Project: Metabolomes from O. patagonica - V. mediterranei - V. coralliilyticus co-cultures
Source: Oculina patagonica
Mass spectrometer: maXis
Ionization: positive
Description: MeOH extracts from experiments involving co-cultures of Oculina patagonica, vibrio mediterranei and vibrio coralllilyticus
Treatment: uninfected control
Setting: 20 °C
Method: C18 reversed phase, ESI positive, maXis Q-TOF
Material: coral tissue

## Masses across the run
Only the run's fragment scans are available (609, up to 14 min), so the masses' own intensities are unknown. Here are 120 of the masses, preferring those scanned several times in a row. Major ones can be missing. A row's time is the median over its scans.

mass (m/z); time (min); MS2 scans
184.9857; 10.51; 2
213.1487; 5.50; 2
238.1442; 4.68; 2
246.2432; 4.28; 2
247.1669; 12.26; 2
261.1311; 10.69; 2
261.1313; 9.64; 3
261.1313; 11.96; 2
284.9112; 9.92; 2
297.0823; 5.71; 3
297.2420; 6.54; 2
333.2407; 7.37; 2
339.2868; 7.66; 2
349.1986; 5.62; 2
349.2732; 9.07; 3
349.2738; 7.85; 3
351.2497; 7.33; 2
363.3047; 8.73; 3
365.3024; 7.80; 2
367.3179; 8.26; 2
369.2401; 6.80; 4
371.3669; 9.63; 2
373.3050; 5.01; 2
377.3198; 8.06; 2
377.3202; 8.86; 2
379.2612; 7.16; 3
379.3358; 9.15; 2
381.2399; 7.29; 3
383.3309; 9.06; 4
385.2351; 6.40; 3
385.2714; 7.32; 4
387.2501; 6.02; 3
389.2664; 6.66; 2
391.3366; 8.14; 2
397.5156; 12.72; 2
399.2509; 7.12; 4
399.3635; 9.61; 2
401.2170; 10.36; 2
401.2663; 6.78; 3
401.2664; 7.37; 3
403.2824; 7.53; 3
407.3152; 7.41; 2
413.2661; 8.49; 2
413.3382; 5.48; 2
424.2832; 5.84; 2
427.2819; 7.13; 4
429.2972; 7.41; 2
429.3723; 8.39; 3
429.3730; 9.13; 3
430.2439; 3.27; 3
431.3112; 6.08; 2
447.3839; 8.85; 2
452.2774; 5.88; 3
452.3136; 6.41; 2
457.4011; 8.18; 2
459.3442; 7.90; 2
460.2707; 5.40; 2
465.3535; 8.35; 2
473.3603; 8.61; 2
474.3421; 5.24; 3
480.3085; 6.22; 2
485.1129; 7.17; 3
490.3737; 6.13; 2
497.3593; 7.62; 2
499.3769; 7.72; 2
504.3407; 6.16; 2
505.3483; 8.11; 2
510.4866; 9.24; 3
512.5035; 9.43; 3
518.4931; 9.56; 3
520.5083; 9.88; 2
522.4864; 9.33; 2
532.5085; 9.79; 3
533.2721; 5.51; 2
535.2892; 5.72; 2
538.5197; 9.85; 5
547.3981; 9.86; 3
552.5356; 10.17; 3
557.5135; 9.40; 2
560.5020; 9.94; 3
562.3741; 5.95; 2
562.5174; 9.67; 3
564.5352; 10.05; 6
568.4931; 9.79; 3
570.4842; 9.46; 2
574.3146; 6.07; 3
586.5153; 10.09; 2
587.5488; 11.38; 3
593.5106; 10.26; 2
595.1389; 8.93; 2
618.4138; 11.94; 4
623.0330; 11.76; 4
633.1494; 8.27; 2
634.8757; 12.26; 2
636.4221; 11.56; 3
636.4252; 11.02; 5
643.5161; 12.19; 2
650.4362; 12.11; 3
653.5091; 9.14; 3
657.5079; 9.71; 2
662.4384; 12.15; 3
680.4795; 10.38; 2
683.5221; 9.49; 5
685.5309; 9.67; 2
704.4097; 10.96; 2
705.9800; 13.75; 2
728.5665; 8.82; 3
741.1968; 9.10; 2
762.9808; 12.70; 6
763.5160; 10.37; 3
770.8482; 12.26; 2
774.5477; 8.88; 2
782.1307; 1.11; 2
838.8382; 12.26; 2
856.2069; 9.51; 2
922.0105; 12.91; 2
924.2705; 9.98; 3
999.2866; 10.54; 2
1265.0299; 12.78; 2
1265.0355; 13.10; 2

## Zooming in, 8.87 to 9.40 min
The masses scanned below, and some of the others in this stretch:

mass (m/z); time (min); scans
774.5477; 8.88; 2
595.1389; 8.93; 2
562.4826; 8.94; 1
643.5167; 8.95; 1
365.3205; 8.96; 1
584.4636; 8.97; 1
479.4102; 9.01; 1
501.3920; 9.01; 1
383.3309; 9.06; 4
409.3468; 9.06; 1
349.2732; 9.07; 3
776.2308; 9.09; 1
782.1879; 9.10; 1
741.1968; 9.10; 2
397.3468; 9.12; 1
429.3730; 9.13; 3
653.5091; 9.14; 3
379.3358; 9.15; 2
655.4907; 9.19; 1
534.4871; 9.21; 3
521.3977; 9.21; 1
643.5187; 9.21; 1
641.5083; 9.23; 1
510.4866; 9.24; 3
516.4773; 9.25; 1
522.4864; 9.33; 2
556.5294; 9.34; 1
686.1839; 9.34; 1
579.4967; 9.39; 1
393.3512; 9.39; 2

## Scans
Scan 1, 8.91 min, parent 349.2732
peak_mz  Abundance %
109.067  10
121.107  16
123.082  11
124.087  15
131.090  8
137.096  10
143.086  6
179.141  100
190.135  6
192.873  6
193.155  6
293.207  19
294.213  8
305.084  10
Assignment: The ion is C22H37O3+. This scan alone may not settle the call. Some main peaks are unassigned, so the spectrum may be mixed.

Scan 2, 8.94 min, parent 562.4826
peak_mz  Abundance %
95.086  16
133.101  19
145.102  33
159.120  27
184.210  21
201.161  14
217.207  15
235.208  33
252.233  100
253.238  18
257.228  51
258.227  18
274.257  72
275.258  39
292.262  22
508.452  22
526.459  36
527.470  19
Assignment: Tentative composition C35H64NO4+. Confidence 0.86.
Peak formulas, by exact mass:
526.459 C35H60NO2+ (loss of 2 H2O)
508.452 C35H58NO+ (loss of 3 H2O)
292.262 C19H34NO+
275.258 C16H35O3+
257.228 C19H29+
252.233 C16H30NO+
145.102 C11H13+
133.101 C10H13+
95.086 C7H11+

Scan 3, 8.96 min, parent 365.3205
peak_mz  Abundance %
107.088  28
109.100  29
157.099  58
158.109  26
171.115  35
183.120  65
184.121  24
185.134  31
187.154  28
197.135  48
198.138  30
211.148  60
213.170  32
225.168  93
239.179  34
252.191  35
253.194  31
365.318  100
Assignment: Tentative composition C27H41+. Some main peaks are unassigned, so the spectrum may be mixed.

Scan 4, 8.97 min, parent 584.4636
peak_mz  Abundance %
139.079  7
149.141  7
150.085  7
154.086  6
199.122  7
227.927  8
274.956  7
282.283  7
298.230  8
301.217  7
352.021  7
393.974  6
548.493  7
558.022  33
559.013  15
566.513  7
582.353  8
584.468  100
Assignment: Tentative composition C35H63NNaO4+. Another ion of the same compound would help confirm this.

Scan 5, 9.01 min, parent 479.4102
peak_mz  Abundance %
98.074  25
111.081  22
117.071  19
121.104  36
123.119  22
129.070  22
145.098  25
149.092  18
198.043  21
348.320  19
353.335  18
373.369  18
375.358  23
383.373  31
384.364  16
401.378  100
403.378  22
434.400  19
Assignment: Small ions: 129.070 C10H9+, 117.071 C9H9+.

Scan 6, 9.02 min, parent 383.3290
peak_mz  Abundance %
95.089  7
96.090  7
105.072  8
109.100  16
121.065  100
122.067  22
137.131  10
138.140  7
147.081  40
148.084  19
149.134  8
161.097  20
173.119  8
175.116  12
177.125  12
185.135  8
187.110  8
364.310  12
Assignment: Tentative composition C27H43O+. This scan alone may not settle the call. Confidence 0.75.
Peak formulas, by exact mass:
161.097 C11H13O+
147.081 C10H11O+
137.131 C10H17+
121.065 C8H9O+
109.100 C8H13+

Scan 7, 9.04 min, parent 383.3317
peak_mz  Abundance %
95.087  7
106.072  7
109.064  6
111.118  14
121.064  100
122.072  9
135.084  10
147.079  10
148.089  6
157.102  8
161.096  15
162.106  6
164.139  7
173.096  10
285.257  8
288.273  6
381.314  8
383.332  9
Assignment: Tentative composition C27H43O+. This scan alone may not settle the call. Confidence 0.77.
Peak formulas, by exact mass:
383.332 precursor
285.257 C21H33+ (loss of C6H10O)
173.096 C12H13O+
161.096 C11H13O+
157.102 C12H13+
147.079 C10H11O+
121.064 C8H9O+
111.118 C8H15+
109.064 C7H9O+
95.087 C7H11+

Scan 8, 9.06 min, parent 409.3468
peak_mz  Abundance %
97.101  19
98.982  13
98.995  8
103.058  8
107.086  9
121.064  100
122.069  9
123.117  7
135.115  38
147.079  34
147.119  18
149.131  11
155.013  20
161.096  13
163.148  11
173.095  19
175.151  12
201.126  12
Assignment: Tentative composition C29H45O+. Confidence 0.57.
Peak formulas, by exact mass:
173.095 C12H13O+
163.148 C12H19+
161.096 C11H13O+
123.117 C9H15+
121.064 C8H9O+
107.086 C8H11+
97.101 C7H13+

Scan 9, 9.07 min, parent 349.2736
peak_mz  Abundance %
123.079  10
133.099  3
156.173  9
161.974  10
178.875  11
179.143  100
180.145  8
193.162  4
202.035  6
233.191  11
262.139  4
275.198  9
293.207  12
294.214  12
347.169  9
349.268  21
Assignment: Ion C22H37O3+, likely [M+H]+ of C22H36O3; structure open. This scan alone may not settle the call. Confidence 0.74.
Peak formulas, by exact mass:
233.191 C16H25O+ (loss of C6H12O2)
179.143 C12H19O+ (loss of C10H18O2)
123.079 C8H11O+
Candidates for C22H36O3 [M+H]+, with the chance of each:
12,15-Epoxy-13,14-dimethyleicosa-10,12,14-trienoic acid, CCCCCc1oc(C=CCCCCCCCCC(=O)O)c(C)c1C 19%
not listed 81%

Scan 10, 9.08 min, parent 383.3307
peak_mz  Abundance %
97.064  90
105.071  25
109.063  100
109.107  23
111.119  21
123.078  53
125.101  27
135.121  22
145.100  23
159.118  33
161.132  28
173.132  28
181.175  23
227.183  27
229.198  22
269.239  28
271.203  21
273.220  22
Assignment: Small ions: 159.118 C12H15+, 105.071 C8H9+.

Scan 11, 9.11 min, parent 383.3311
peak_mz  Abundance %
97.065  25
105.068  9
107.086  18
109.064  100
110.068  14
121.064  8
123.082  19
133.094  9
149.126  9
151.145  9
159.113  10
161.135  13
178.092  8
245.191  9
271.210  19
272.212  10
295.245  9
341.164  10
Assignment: Ranked ion formulas (unconfirmed): C27H43O+, score 0.74. Assuming C27H43O+: fragments: 295.245 C22H31+, 245.191 C17H25O+, 123.082 C8H11O+, 121.064 C8H9O+, 109.064 C7H9O+, 107.086 C8H11+, 97.065 C6H9O+.

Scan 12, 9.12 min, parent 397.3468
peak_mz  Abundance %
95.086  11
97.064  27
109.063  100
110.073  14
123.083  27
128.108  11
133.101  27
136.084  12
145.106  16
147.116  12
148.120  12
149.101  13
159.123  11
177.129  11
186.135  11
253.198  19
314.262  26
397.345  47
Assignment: Tentative composition C28H45O+. Some main peaks are unassigned, so the spectrum may be mixed.

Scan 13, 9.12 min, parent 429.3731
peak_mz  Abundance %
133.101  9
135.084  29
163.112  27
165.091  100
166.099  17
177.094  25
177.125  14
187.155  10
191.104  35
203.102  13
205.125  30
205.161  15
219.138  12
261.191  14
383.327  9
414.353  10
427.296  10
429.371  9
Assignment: The ion is C29H49O2+. Some main peaks are unassigned, so the spectrum may be mixed.

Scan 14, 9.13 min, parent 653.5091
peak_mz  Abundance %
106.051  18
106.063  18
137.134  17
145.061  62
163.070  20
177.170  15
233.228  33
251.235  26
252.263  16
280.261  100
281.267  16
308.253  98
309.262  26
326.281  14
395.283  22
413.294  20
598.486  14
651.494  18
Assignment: Tentative composition C37H69N2O7+. This scan alone may not settle the call.

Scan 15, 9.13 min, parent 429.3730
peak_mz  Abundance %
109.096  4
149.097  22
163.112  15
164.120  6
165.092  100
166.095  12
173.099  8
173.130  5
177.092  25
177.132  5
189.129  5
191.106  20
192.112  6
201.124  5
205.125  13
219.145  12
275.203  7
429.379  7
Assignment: The ion is C29H49O2+. Confidence 0.98. Class: Prenol lipids.
Peak formulas, by exact mass:
275.203 C18H27O2+ (loss of C11H22)
191.106 C12H15O2+
189.129 C13H17O+
177.092 C11H13O2+
165.092 C10H13O2+
163.112 C11H15O+
149.097 C10H13O+
Candidates for C29H48O2 [M+H]+, with the chance of each:
Cc1c(C)c2c(c(C)c1O)CCC(C)(C=CCC(C)CCCC(C)CCCC(C)C)O2 26%
not listed 74%

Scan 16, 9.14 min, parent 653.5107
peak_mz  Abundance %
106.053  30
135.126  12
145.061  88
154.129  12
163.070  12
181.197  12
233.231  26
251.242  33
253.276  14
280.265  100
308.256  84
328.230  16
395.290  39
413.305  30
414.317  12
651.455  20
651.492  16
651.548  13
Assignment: Ion C37H69N2O7+, likely [M+H]+ of C37H68N2O7; structure open. Confidence 0.79. Class: Carboxylic acids and derivatives.
Peak formulas, by exact mass:
395.290 C22H39N2O4+
328.230 C21H30NO2+
280.265 C18H34NO+
145.061 C5H9N2O3+
Candidates for C37H68N2O7 [M+H]+, with the chance of each:
CCCCCC=CCCCCCCCC(=O)OC(CCCCCCCC)CCCCCCCC(=O)NCC(=O)NC(CO)C(=O)O 29%
CC(C)CCCCCCCC=CCCC(=O)OC(CCCCCCCCCCCC(C)C)CC(=O)NCC(=O)NC(CO)C(=O)O 20%
CCCCCCCC=CCCCCCCCC(=O)OC(CCCCCCC)CCCCCCC(=O)NCC(=O)NC(CO)C(=O)O 5%
CCCCC=CCCCCCCCC(=O)OC(CCCCCCCCC)CCCCCCCC(=O)NCC(=O)NC(CO)C(=O)O 3%
CCCCCCCCC=CCCCCCCCCCCCC(=O)OC(CCC)CCCCCC(=O)NCC(=O)NC(CO)C(=O)O 3%
not listed 40%

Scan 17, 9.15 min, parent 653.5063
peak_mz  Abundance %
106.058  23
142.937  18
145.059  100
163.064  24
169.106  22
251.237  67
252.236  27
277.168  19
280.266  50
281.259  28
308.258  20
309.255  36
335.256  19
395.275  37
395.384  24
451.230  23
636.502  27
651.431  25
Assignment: Tentative composition C37H69N2O7+. This scan alone may not settle the call.

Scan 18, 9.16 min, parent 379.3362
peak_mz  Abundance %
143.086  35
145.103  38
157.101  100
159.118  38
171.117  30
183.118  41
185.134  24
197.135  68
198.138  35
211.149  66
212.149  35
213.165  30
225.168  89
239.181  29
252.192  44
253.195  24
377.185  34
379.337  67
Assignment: Ion C28H43+, likely [M+H-2H2O]+ of C28H46O2; structure open.

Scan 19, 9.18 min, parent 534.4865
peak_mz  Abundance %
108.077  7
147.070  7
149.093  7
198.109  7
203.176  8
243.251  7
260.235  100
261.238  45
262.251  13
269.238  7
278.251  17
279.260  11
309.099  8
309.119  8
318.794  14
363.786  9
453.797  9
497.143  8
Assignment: Tentative composition C34H64NO3+.

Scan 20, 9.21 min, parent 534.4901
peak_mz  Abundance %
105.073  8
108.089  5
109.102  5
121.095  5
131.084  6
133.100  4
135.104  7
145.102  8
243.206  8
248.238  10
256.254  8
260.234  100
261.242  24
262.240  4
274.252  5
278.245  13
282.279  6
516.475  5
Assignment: Tentative composition C34H64NO3+. Confidence 0.90.
Peak formulas, by exact mass:
516.475 C34H62NO2+ (loss of H2O)
282.279 C18H36NO+
274.252 C19H32N+
261.242 C15H33O3+
248.238 C17H30N+
145.102 C11H13+
109.102 C8H13+

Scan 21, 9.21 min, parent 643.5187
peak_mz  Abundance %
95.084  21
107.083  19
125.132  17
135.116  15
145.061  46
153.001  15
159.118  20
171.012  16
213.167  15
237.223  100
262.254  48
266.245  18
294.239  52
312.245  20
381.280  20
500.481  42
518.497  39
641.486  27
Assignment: Tentative composition C36H72N2O5P+. This scan alone may not settle the call. Confidence 0.69.
Peak formulas, by exact mass:
500.481 C34H62NO+
262.254 C18H32N+
237.223 C16H29O+
159.118 C12H15+
135.116 C10H15+
125.132 C9H17+
Candidates for C36H71N2O5P [M+H]+, with the chance of each:
CCCCCCCCCC=CCCC=CC(O)C(COP(=O)(O)CCN)NC(=O)CCCCCCCCCCCCCCC 27%
not listed 73%

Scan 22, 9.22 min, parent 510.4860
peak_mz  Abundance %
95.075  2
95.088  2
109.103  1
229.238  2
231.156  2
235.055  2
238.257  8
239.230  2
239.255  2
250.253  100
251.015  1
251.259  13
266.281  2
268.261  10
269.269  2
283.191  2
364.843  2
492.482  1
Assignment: Tentatively the lipid Cer 32:1;O2 (C32H63NO3, [M+H]+). This scan alone may not settle the call. Confidence 0.53.
Peak formulas, by exact mass:
250.253 C17H32N+

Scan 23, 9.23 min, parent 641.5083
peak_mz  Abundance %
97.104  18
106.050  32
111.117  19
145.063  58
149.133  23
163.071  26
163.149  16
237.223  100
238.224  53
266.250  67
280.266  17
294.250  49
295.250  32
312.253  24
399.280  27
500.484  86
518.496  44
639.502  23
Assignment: Tentative composition C36H69N2O7+. Confidence 0.57.
Peak formulas, by exact mass:
518.496 C34H64NO2+ (loss of C2H5NO5)
500.484 C34H62NO+ (loss of C2H7NO6)
312.253 C18H34NO3+
280.266 C18H34NO+
266.250 C17H32NO+
237.223 C16H29O+
163.149 C12H19+
163.071 C5H11N2O4+
149.133 C11H17+
111.117 C8H15+
106.050 C3H8NO3+
Candidates for C36H68N2O7 [M+H]+, with the chance of each:
CC(C)CCCCCCCCCCCC(=O)OC(CCCCCCCCCCC(C)C)CC(=O)NCC(=O)NC(CO)C(=O)O 32%
Topostin D (D640), CCCCCCCCCCCCCC(CC(=O)NCC(=O)NC(CO)C(=O)O)OC(=O)CCCCCCCCCCCC(C)C 7%
NAGlySer 15:0/16:0, CCCCCCCCCCCCCCC(=O)OC(CCCCCCCC)CCCCCCC(=O)NCC(=O)NC(CO)C(=O)O 4%
not listed 57%

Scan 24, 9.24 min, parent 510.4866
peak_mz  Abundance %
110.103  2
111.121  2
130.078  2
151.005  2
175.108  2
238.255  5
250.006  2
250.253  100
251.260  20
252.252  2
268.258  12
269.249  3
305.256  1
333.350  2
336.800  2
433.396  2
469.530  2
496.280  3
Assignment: Tentatively the lipid Cer 32:1;O2 (C32H63NO3, [M+H]+). This scan alone may not settle the call. Confidence 0.55.
Peak formulas, by exact mass:
250.253 C17H32N+
238.255 C16H32N+

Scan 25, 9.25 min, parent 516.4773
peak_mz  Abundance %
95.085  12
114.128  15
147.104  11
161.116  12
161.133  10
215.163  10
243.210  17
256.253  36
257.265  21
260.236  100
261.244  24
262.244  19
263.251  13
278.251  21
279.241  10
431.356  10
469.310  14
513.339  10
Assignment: The ion is C34H62NO2+. Confidence 0.98.
Peak formulas, by exact mass:
260.236 C18H30N+
243.210 C18H27+
161.133 C12H17+
114.128 C7H16N+
95.085 C7H11+

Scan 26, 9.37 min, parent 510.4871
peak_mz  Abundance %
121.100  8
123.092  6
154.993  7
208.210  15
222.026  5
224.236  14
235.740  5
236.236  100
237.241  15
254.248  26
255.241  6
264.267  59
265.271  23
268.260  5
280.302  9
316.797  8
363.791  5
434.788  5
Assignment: Tentatively the lipid Cer 32:1;O2 (C32H63NO3, [M+H]+). This scan alone may not settle the call. Confidence 0.65.
Peak formulas, by exact mass:
280.302 C19H38N+
264.267 C18H34N+
254.248 C16H32NO+
236.236 C16H30N+
224.236 C15H30N+
121.100 C9H13+

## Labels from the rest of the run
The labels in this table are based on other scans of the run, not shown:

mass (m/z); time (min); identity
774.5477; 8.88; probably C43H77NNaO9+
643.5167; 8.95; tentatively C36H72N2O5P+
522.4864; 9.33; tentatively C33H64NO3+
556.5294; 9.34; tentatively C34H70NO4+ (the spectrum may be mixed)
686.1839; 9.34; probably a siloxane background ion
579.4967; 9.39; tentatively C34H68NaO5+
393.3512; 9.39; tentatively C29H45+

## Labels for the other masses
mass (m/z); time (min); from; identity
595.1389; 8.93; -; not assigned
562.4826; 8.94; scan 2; tentatively C35H64NO4+
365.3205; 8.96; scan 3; tentatively C27H41+ (the spectrum may be mixed)
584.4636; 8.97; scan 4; tentatively C35H63NNaO4+
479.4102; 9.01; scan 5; not assigned
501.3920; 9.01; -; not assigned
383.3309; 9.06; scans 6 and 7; tentatively C27H43O+
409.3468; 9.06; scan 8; tentatively C29H45O+
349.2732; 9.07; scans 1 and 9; probably C22H36O3 [M+H]+
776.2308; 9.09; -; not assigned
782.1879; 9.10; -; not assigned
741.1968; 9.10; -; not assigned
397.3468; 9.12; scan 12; tentatively C28H45O+ (the spectrum may be mixed)
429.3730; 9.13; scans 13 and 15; probably C29H49O2+ (the spectrum may be mixed)
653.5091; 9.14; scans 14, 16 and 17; probably C37H68N2O7 [M+H]+
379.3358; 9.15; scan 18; probably C28H46O2 [M+H-2H2O]+
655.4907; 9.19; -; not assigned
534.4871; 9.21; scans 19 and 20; tentatively C34H64NO3+
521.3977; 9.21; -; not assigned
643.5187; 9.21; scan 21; tentatively C36H72N2O5P+
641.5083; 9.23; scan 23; tentatively C36H69N2O7+
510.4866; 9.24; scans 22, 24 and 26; tentatively Cer 32:1;O2, C32H63NO3 [M+H]+
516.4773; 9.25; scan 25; C34H62NO2+